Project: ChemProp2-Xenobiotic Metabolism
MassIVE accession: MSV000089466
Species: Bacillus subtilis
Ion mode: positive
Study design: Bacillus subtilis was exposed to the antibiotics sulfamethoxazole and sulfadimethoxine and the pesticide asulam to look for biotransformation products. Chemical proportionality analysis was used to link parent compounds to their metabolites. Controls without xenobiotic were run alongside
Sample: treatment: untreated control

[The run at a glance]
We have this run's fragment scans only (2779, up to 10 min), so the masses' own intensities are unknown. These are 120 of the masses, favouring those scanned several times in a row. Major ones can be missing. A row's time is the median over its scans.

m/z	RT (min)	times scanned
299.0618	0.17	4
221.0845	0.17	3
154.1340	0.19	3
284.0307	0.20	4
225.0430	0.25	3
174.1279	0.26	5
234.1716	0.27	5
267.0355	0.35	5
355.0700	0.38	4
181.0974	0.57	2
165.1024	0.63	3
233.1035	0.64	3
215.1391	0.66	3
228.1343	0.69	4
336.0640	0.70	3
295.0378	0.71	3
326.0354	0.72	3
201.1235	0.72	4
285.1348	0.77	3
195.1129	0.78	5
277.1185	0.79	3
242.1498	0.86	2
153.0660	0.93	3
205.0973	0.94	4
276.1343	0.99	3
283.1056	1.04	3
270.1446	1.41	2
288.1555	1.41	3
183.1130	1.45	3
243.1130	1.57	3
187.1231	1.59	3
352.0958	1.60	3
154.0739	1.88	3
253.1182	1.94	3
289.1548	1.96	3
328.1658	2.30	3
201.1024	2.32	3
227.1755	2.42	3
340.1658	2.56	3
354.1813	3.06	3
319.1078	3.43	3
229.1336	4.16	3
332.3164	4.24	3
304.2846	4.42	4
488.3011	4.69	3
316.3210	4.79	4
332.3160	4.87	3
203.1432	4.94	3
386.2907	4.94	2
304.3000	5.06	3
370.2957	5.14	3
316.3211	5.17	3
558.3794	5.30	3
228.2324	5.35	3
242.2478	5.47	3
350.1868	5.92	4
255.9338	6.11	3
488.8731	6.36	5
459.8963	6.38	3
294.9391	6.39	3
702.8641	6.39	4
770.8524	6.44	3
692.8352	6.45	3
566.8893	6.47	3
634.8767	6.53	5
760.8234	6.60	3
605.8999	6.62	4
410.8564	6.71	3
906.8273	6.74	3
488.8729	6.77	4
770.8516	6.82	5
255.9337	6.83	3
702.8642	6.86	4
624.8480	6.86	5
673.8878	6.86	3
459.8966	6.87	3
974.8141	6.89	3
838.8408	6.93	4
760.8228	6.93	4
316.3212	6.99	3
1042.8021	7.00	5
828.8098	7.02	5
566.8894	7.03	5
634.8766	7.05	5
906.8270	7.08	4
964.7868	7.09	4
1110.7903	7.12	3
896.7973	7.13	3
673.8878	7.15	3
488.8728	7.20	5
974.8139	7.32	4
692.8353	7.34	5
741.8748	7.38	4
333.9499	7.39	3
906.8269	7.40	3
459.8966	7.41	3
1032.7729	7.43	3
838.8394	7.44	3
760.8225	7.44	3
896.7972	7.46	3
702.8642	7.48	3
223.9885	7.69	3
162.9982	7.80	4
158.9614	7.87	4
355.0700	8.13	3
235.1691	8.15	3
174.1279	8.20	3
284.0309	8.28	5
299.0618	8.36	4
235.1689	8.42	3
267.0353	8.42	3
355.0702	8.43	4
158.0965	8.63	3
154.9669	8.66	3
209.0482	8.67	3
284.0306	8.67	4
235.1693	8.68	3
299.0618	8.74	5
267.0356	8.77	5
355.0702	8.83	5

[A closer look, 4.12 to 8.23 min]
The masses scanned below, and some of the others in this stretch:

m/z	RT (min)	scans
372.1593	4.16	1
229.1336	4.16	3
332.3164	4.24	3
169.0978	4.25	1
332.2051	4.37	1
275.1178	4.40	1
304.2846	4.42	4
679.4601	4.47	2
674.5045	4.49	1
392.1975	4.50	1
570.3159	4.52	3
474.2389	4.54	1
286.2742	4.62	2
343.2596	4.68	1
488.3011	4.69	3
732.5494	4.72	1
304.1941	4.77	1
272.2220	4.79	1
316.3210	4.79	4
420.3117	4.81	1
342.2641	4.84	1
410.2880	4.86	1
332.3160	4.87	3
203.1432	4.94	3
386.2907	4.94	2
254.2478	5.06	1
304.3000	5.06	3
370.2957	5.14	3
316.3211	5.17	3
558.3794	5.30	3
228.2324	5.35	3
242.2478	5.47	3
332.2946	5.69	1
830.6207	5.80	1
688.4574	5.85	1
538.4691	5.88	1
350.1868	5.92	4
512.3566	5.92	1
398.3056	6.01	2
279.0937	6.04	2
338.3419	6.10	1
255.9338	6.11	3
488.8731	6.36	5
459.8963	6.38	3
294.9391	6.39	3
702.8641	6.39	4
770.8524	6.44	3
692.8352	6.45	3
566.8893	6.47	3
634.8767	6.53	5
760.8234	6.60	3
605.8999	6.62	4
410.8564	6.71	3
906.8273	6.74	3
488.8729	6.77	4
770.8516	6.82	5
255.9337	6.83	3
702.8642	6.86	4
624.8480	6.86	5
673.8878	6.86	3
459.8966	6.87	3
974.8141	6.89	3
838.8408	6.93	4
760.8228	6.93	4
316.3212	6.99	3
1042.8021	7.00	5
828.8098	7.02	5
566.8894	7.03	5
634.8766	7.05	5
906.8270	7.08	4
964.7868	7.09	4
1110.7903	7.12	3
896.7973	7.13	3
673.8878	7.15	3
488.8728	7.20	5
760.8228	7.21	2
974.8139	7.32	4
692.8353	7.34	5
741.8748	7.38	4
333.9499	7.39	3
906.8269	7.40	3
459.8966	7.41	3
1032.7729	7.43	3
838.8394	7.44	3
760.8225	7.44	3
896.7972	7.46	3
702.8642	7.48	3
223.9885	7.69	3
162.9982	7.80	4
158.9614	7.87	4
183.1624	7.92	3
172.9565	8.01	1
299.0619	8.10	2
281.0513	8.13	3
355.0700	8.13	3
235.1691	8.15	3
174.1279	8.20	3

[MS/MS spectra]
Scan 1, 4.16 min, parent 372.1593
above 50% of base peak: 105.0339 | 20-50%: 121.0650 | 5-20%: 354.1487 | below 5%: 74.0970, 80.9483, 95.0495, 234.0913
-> Likely formula C24H21NO3 ([M+H]+, ion C24H22NO3+).
Peak assignments: 105.0339: C7H5O+; 121.0650: C8H9O+; 234.0913: C16H12NO+; 354.1487: C24H20NO2+ (loss of H2O)
Chance of each structure for C24H21NO3 [M+H]+: 3-hydroxy-3-phenacyl-1-(2-phenylethyl)indol-2-one, O=C(CC1(O)C(=O)N(CCc2ccccc2)c2ccccc21)c1ccccc1 (0.19); 3-hydroxy-1-[(4-methylphenyl)methyl]-3-phenacylindol-2-one, Cc1ccc(CN2C(=O)C(O)(CC(=O)c3ccccc3)c3ccccc32)cc1 (0.04); O=C(C(C=NCCc1ccc(O)cc1)=C(O)c1ccccc1)c1ccccc1 (0.03); other (0.74)

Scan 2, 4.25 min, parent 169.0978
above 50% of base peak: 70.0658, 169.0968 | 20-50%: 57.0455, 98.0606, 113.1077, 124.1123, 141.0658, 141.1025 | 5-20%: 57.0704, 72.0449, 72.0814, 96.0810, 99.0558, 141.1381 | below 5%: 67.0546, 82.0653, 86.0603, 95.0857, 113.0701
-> Tentatively Cyclo(-Ala-Pro), CC1N=C(O)C2CCCN2C1=O (C8H12N2O2, [M+H]+).
Peak assignments: 57.0455: C2H5N2+; 57.0704: C4H9+; 70.0658: C4H8N+ (loss of C4H5NO2); 72.0449: C3H6NO+ (loss of C5H7NO); 72.0814: C4H10N+ (loss of C4H3NO2); 96.0810: C6H10N+ (loss of C2H3NO2); 98.0606: C5H8NO+ (loss of C3H5NO); 99.0558: C4H7N2O+ (loss of C4H6O); 113.1077: C6H13N2+ (loss of C2O2); 141.0658: C6H9N2O2+ (loss of C2H4); 141.1025: C7H13N2O+ (loss of CO); 169.0968: C8H13N2O2+ (precursor)
Chance of each structure for C8H12N2O2 [M+H]+: Cyclo(-Ala-Pro), CC1N=C(O)C2CCCN2C1=O (0.64); 3-methyl-6-propan-2-ylidenepiperazine-2,5-dione, CC(C)=C1NC(=O)C(C)NC1=O (0.03); other (0.33)

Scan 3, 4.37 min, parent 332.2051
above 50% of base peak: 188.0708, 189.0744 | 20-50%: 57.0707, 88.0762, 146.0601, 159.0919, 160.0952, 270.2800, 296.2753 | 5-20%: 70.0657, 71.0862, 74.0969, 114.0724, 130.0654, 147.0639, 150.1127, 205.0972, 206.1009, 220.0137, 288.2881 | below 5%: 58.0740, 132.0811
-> Composition C19H27N2O3+; not identified further. Likely class: Carboxylic acids and derivatives. The selected precursor is its M+1 isotope peak.

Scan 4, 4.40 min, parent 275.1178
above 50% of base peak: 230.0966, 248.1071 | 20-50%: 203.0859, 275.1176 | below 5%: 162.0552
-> Ion C18H15N2O+; neutral C18H14N2O, RDBE 13; structure open.
Peak assignments: 203.0859: C16H11+ (loss of C2H4N2O); 230.0966: C17H12N+ (loss of CH3NO); 248.1071: C17H14NO+ (loss of HCN); 275.1176: C18H15N2O+ (precursor)

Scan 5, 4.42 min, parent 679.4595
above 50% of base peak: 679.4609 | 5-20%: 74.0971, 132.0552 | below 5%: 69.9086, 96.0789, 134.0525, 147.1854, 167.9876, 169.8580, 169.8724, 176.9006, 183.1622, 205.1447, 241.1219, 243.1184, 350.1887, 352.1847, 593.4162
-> [M+Na]+ of C33H68O12, probably PPG (11), CC(O)COC(C)COC(C)COC(C)COC(C)COC(C)COC(C)COC(C)COC(C)COC(C)COC(C)CO. Likely class: Organooxygen compounds. Another ion of the same compound would help confirm this.
Peak assignments: 205.1447: C10H21O4+ from *COC(C)COC(C)COC(C)CO; 241.1219: C16H17O2+; 679.4609: C33H68NaO12+ (precursor)

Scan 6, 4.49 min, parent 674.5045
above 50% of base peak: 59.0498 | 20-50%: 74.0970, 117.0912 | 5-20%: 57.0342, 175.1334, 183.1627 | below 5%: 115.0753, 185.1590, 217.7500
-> Comes out with scan 5, and the two masses fit one molecule, C33H68O12, as [M+Na]+ there and [M+NH4]+ here. That would make the ion C33H72NO12+.
Peak assignments: 57.0342: C3H5O+; 59.0498: C3H7O+; 117.0912: C6H13O2+; 175.1334: C9H19O3+

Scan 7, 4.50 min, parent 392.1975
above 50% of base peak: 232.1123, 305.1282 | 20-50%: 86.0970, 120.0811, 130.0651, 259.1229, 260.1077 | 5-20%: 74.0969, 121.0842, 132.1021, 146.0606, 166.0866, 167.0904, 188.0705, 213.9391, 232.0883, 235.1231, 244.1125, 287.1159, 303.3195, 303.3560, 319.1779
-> Likely formula C23H25N3O3 ([M+H]+, ion C23H26N3O3+).
Peak assignments: 74.0969: C4H12N+; 86.0970: C5H12N+; 120.0811: C8H10N+; 130.0651: C9H8N+; 132.1021: C6H14NO2+; 146.0606: C9H8NO+; 166.0866: C9H12NO2+; 188.0705: C11H10NO2+; 232.1123: C17H14N+; 235.1231: C16H15N2+; 244.1125: C18H14N+; 259.1229: C18H15N2+; 260.1077: C18H14NO+; 305.1282: C19H17N2O2+ (loss of C4H9NO)

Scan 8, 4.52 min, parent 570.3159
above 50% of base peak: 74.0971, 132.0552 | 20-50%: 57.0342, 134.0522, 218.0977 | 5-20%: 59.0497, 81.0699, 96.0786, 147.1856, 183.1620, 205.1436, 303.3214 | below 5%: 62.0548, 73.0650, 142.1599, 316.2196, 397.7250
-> By mass alone: 81.0699 C6H9+, 59.0497 C3H7O+. No confident formula. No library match.

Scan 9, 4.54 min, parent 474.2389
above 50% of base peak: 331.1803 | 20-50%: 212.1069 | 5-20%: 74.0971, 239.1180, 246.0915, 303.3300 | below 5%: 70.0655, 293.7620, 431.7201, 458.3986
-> Candidate ion formulas, none certain: C28H32N3O4+, score 0.48. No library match.

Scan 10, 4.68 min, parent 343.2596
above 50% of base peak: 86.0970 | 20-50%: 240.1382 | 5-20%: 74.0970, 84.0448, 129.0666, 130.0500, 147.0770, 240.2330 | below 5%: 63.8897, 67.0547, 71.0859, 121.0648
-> Tentative composition C18H35N2O4+.
Peak assignments: 67.0547: C5H7+; 71.0859: C5H11+; 74.0970: C4H12N+; 84.0448: C4H6NO+; 86.0970: C5H12N+; 121.0648: C8H9O+; 129.0666: C5H9N2O2+; 130.0500: C5H8NO3+; 147.0770: C5H11N2O3+; 240.2330: C15H30NO+

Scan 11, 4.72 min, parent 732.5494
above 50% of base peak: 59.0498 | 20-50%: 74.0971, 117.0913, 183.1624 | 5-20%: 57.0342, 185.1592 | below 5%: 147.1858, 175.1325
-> Composition C36H78NO13+; not identified further. Likely class: Organooxygen compounds.
Peak assignments: 57.0342: C3H5O+; 59.0498: C3H7O+; 117.0913: C6H13O2+; 175.1325: C9H19O3+

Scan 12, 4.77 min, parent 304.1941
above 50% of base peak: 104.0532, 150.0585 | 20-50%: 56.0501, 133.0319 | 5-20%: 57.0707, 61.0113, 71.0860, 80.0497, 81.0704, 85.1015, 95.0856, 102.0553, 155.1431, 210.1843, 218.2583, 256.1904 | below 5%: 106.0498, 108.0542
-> C15H29NO3S, [M+H]+, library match (level 2). SMILES CCCCCCCCCC(=O)NC(CCSC)C(=O)O.
Peak assignments: 56.0501: C3H6N+; 57.0707: C4H9+ from *CCCC; 61.0113: C2H5S+; 71.0860: C5H11+ from *CCCCC; 81.0704: C6H9+; 85.1015: C6H13+ from *CCCCCC; 95.0856: C7H11+; 102.0553: C4H8NO2+; 104.0532: C4H10NS+; 133.0319: C5H9O2S+ from *C(CCSC)C(=O)O; 150.0585: C5H12NO2S+ from *NC(CCSC)C(=O)O; 155.1431: C10H19O+ from *C(=O)CCCCCCCCC; 256.1904: C14H26NO3+ (loss of CH4S)

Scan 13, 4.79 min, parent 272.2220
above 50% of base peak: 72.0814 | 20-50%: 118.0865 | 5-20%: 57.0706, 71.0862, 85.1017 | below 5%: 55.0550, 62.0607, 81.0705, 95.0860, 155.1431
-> Likely formula C15H29NO3 ([M+H]+, ion C15H30NO3+). Likely class: Carboxylic acids and derivatives.
Peak assignments: 55.0550: C4H7+; 57.0706: C4H9+; 62.0607: C2H8NO+; 71.0862: C5H11+; 72.0814: C4H10N+; 85.1017: C6H13+; 95.0860: C7H11+; 118.0865: C5H12NO2+
Chance of each structure for C15H29NO3 [M+H]+: 2-(decanoylamino)pentanoic acid, CCCCCCCCCC(=O)NC(CCC)C(=O)O (0.44); other (0.56)

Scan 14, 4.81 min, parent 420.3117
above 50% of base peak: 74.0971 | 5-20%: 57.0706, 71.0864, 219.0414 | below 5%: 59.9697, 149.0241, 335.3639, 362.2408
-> Composition C25H42NO4+; not identified further.
Peak assignments: 57.0706: C4H9+; 71.0864: C5H11+; 74.0971: C4H12N+

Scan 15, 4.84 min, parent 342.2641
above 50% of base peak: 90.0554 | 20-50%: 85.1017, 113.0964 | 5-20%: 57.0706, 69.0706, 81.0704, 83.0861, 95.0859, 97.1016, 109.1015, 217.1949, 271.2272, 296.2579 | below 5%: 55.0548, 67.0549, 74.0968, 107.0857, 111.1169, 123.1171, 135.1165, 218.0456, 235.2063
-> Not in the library, but it fragments like FA 16:2 amide of alanine offset by +18.0106 = +H2O. Ion formula C19H36NO4+. Probably water added: a hydrated form, or a less dehydrated ion of the same compound; the site is not known. The formula is firmer than the structure.
Peak assignments: 55.0548: C4H7+; 57.0706: C4H9+; 67.0549: C5H7+; 69.0706: C5H9+; 81.0704: C6H9+; 83.0861: C6H11+; 90.0554: C3H8NO2+; 95.0859: C7H11+; 97.1016: C7H13+; 107.0857: C8H11+; 109.1015: C8H13+; 113.0964: C7H13O+; 123.1171: C9H15+; 135.1165: C10H15+; 217.1949: C16H25+; 235.2063: C16H27O+

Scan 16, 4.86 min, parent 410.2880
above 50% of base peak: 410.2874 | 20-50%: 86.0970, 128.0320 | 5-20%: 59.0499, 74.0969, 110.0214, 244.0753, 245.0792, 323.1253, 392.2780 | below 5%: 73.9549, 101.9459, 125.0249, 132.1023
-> Likely formula C21H41NO5 ([M+Na]+, ion C21H41NNaO5+). Likely class: Carboxylic acids and derivatives. Another ion of the same compound would help confirm this.
Peak assignments: 59.0499: C3H7O+; 74.0969: C4H12N+; 86.0970: C5H12N+; 110.0214: C3H5NNaO2+; 128.0320: C3H7NNaO3+; 132.1023: C6H14NO2+; 392.2780: C21H39NNaO4+ (loss of H2O); 410.2874: C21H41NNaO5+ (precursor)

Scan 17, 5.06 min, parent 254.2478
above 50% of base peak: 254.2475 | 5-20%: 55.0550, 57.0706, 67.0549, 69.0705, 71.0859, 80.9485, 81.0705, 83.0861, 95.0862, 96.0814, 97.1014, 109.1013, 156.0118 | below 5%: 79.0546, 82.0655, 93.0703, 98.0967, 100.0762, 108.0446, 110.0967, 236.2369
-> Composition C16H32NO+; not identified further.
Peak assignments: 55.0550: C4H7+; 57.0706: C4H9+; 67.0549: C5H7+; 69.0705: C5H9+; 71.0859: C5H11+; 79.0546: C6H7+; 81.0705: C6H9+; 82.0655: C5H8N+; 83.0861: C6H11+; 93.0703: C7H9+; 95.0862: C7H11+; 96.0814: C6H10N+; 97.1014: C7H13+; 98.0967: C6H12N+; 100.0762: C5H10NO+; 109.1013: C8H13+; 110.0967: C7H12N+; 236.2369: C16H30N+ (loss of H2O); 254.2475: C16H32NO+ (precursor)

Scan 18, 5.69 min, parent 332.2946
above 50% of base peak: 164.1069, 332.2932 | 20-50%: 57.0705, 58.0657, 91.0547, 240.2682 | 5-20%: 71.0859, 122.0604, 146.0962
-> By mass alone: 164.1069 C10H14NO+, 122.0604 C7H8NO+, 91.0547 C7H7+, 71.0859 C5H11+, 58.0657 C3H8N+, 57.0705 C4H9+. No confident formula. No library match.

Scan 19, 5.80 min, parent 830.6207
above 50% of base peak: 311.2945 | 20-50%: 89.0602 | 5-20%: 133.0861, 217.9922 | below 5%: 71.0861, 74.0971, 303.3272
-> Likely CCCCCCCCCCCCCCCCCC(=O)OCCOCCOCCOCCOCCOCCOCCOCCOCCOCCOCCOCCO or a close isomer (C42H84O14, [M+NH4]+). Likely class: Fatty Acyls.
Peak assignments: 89.0602: C4H9O2+; 133.0861: C6H13O3+; 311.2945: C20H39O2+

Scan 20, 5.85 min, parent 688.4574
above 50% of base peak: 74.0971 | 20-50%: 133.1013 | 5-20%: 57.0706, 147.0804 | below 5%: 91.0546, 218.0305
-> By mass alone: 147.0804 C10H11O+, 133.1013 C10H13+. No confident formula. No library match.

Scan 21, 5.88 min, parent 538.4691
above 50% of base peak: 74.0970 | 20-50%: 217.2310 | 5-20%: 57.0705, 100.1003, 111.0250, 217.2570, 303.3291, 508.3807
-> Tentative composition C29H64NO7+. This scan alone may not settle the call.
Peak assignments: 57.0705: C4H9+

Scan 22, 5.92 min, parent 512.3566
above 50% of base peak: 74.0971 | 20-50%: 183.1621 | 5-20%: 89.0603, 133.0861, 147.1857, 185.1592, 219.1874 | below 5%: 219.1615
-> By mass alone: 133.0861 C6H13O3+, 89.0603 C4H9O2+. No confident formula. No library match.

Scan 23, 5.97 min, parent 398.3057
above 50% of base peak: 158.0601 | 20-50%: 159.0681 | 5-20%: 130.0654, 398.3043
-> Tentative composition C26H40NO2+.
Peak assignments: 130.0654: C9H8N+; 158.0601: C10H8NO+; 159.0681: C10H9NO+•; 398.3043: C26H40NO2+ (precursor)
Chance of each structure for C26H39NO2 [M+H]+: CCCCCCCCCCCCCCCC(=O)OCc1ccc2cccnc2c1 (in silico) (0.05); quinolin-4-ylmethyl hexadecanoate, CCCCCCCCCCCCCCCC(=O)OCc1ccnc2ccccc12 (0.05); other (0.90)

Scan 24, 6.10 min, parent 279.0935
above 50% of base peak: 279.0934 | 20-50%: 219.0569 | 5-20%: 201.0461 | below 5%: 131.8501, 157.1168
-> Composition C18H16OP+; not identified further. This scan alone may not settle the call.

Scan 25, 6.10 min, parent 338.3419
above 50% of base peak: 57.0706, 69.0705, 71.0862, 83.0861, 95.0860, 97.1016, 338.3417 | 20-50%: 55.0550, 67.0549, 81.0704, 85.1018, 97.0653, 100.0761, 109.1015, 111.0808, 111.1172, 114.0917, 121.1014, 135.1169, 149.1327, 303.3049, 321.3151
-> Likely formula C22H43NO ([M+H]+, ion C22H44NO+). Likely class: Fatty Acyls.
Peak assignments: 55.0550: C4H7+; 57.0706: C4H9+; 67.0549: C5H7+; 69.0705: C5H9+; 71.0862: C5H11+; 81.0704: C6H9+; 83.0861: C6H11+; 85.1018: C6H13+; 95.0860: C7H11+; 97.0653: C6H9O+; 97.1016: C7H13+; 100.0761: C5H10NO+; 109.1015: C8H13+; 111.0808: C7H11O+; 111.1172: C8H15+; 114.0917: C6H12NO+; 121.1014: C9H13+; 135.1169: C10H15+; 149.1327: C11H17+; 303.3049: C22H39+ (loss of H2O + NH3); 321.3151: C22H41O+ (loss of NH3); 338.3417: C22H44NO+ (precursor)

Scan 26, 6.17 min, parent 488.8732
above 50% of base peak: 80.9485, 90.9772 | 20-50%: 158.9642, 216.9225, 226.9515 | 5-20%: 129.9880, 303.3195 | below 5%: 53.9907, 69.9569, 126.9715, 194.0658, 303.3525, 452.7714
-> Likely inorganic or metal-containing ion.

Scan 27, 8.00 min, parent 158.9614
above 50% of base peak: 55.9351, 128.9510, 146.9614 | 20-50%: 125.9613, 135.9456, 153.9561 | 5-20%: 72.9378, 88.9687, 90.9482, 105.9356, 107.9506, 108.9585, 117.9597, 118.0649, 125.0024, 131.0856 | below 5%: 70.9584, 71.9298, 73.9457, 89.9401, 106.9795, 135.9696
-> Likely salt cluster ion.

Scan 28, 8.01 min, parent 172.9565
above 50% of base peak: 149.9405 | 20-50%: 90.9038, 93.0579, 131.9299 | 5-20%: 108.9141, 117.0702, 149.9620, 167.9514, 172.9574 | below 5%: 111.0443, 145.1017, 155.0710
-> Likely inorganic or metal-containing ion.

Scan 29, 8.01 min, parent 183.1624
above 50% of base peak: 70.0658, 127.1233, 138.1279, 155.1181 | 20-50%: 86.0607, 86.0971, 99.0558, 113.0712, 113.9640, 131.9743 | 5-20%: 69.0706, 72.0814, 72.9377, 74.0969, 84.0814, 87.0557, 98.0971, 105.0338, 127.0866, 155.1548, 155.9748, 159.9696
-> By mass alone: 155.1548 C9H19N2+, 138.1279 C9H16N+, 127.1233 C7H15N2+, 98.0971 C6H12N+, 74.0969 C4H12N+, 72.0814 C4H10N+. No confident formula. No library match.

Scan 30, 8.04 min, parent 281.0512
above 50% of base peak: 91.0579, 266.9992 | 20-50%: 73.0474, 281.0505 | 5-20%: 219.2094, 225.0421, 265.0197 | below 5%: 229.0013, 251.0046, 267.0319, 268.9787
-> Likely siloxane background ion.

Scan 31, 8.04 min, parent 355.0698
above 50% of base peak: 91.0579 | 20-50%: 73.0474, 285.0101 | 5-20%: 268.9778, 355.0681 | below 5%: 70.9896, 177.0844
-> Likely siloxane background ion.

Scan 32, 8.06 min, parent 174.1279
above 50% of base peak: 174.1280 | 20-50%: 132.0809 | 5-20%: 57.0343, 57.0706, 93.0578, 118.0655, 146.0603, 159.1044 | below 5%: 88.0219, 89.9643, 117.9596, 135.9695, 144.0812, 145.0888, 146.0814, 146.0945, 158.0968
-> Likely 2,2,4-Trimethyl-1,2-dihydroquinoline, CC1=CC(C)(C)Nc2ccccc21 or a close isomer (C12H15N, [M+H]+).
Peak assignments: 57.0706: C4H9+; 93.0578: C6H7N+•; 118.0655: C8H8N+ (loss of C4H8); 132.0809: C9H10N+ (loss of C3H6); 144.0812: C10H10N+ (loss of C2H6); 145.0888: C10H11N+•; 158.0968: C11H12N+ (loss of CH4); 159.1044: C11H13N+•; 174.1280: C12H16N+ (precursor)
Chance of each structure for C12H15N [M+H]+: 2,2,4-Trimethyl-1,2-dihydroquinoline, CC1=CC(C)(C)Nc2ccccc21 (0.37); other (0.63)

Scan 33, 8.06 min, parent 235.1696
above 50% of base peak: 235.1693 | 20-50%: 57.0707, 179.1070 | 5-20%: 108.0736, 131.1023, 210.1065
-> Likely formula C15H22O2 ([M+H]+, ion C15H23O2+).
Peak assignments: 57.0707: C4H9+; 179.1070: C11H15O2+ (loss of C4H8); 235.1693: C15H23O2+ (precursor)
Chance of each structure for C15H22O2 [M+H]+: 3,5-Ditert-butyl-4-hydroxybenzaldehyde, CC(C)(C)c1cc(C=O)cc(C(C)(C)C)c1O (0.39); 3,5-Di-tert-butylsalicylaldehyde, CC(C)(C)c1cc(C=O)c(O)c(C(C)(C)C)c1 (0.04); other (0.57)

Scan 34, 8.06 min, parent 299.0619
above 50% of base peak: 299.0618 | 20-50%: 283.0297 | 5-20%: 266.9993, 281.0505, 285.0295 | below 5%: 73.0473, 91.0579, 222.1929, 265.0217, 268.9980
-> Likely metal adduct ion.

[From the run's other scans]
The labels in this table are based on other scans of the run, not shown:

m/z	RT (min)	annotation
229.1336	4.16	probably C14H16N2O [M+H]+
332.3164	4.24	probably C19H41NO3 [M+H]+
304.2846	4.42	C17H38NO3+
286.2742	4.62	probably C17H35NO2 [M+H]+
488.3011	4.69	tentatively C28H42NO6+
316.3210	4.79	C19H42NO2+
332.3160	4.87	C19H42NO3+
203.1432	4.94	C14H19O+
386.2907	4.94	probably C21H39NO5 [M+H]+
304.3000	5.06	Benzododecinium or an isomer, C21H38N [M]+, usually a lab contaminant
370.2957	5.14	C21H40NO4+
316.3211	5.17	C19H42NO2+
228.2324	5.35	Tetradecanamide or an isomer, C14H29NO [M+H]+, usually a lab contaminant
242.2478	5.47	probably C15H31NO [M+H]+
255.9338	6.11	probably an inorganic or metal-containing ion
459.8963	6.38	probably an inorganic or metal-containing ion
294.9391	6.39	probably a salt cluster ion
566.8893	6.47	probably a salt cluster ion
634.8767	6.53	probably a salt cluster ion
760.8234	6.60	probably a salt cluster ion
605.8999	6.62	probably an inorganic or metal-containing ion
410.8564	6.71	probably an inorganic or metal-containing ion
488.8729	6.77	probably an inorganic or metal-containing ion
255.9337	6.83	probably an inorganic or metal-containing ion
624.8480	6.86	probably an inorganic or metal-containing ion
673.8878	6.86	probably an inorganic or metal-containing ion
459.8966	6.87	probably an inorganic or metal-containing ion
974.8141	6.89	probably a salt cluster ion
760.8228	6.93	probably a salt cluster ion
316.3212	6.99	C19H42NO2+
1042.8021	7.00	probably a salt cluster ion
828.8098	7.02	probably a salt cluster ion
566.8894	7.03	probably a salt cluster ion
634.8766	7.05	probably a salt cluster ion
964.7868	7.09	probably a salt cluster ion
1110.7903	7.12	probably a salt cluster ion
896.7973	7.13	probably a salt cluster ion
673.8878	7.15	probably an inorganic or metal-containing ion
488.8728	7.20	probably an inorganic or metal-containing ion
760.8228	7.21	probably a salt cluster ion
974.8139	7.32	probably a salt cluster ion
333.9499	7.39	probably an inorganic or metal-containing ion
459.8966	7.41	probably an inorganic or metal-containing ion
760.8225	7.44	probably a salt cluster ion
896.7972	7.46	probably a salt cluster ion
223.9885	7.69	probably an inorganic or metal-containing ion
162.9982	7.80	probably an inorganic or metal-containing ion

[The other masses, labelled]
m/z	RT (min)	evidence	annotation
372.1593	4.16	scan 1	probably C24H21NO3 [M+H]+
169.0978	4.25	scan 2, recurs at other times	tentatively Cyclo(-Ala-Pro), C8H12N2O2 [M+H]+ (perhaps background, or a peak's tail)
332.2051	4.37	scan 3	perhaps an isotope peak of C19H27N2O3+
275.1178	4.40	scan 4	C18H15N2O+
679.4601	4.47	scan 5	likely PPG (11), C33H68O12 [M+Na]+, usually a lab contaminant
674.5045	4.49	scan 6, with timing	probably [M+NH4]+ of the molecule that gives 679.4601 (likely PPG (11)), usually a lab contaminant
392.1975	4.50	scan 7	probably C23H25N3O3 [M+H]+
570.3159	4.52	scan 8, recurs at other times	unlabelled (perhaps background, or a peak's tail)
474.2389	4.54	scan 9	unlabelled
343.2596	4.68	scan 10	tentatively C18H35N2O4+
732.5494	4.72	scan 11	C36H78NO13+
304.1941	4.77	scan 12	putatively CCCCCCCCCC(=O)NC(CCSC)C(=O)O, C15H29NO3S [M+H]+
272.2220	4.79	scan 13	probably C15H29NO3 [M+H]+
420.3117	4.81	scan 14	C25H42NO4+
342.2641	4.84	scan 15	C19H36NO4+
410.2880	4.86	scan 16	probably C21H41NO5 [M+Na]+
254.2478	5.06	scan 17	C16H32NO+
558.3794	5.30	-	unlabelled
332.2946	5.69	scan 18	unlabelled
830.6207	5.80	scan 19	likely CCCCCCCCCCCCCCCCCC(=O)OCCOCCOCCOCCOCCOCCOCCOCCOCCOCCOCCOCCO or an isomer, C42H84O14 [M+NH4]+, usually a lab contaminant
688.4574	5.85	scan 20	unlabelled
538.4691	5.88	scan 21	tentatively C29H64NO7+
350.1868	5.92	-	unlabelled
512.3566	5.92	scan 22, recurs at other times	unlabelled (perhaps background, or a peak's tail)
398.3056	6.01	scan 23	tentatively C26H40NO2+
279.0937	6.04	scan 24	probably C18H16OP+
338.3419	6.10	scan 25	probably C22H43NO [M+H]+
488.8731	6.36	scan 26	probably an inorganic or metal-containing ion
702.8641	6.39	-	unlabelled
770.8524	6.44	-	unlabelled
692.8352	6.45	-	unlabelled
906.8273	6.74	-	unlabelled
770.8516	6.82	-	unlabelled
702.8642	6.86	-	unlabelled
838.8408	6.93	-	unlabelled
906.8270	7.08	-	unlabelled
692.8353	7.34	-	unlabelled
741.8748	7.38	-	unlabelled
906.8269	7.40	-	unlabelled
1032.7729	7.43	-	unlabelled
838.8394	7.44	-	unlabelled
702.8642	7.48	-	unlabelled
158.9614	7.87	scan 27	probably a salt cluster ion
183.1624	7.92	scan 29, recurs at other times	unlabelled (perhaps background, or a peak's tail)
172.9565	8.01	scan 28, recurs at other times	probably an inorganic or metal-containing ion (perhaps background, or a peak's tail)
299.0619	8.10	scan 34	probably a metal adduct ion
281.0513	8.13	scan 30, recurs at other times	probably a siloxane background ion (perhaps background, or a peak's tail)
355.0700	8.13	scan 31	probably a siloxane background ion
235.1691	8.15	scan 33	probably C15H22O2 [M+H]+
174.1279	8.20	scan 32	likely 2,2,4-Trimethyl-1,2-dihydroquinoline or an isomer, C12H15N [M+H]+, usually a lab contaminant

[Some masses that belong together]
- At 4.47 min, 2 masses probably come from one molecule, likely PPG (11) (C33H68O12), usually a lab contaminant: 679.4601 [M+Na]+ and 674.5045 [M+NH4]+.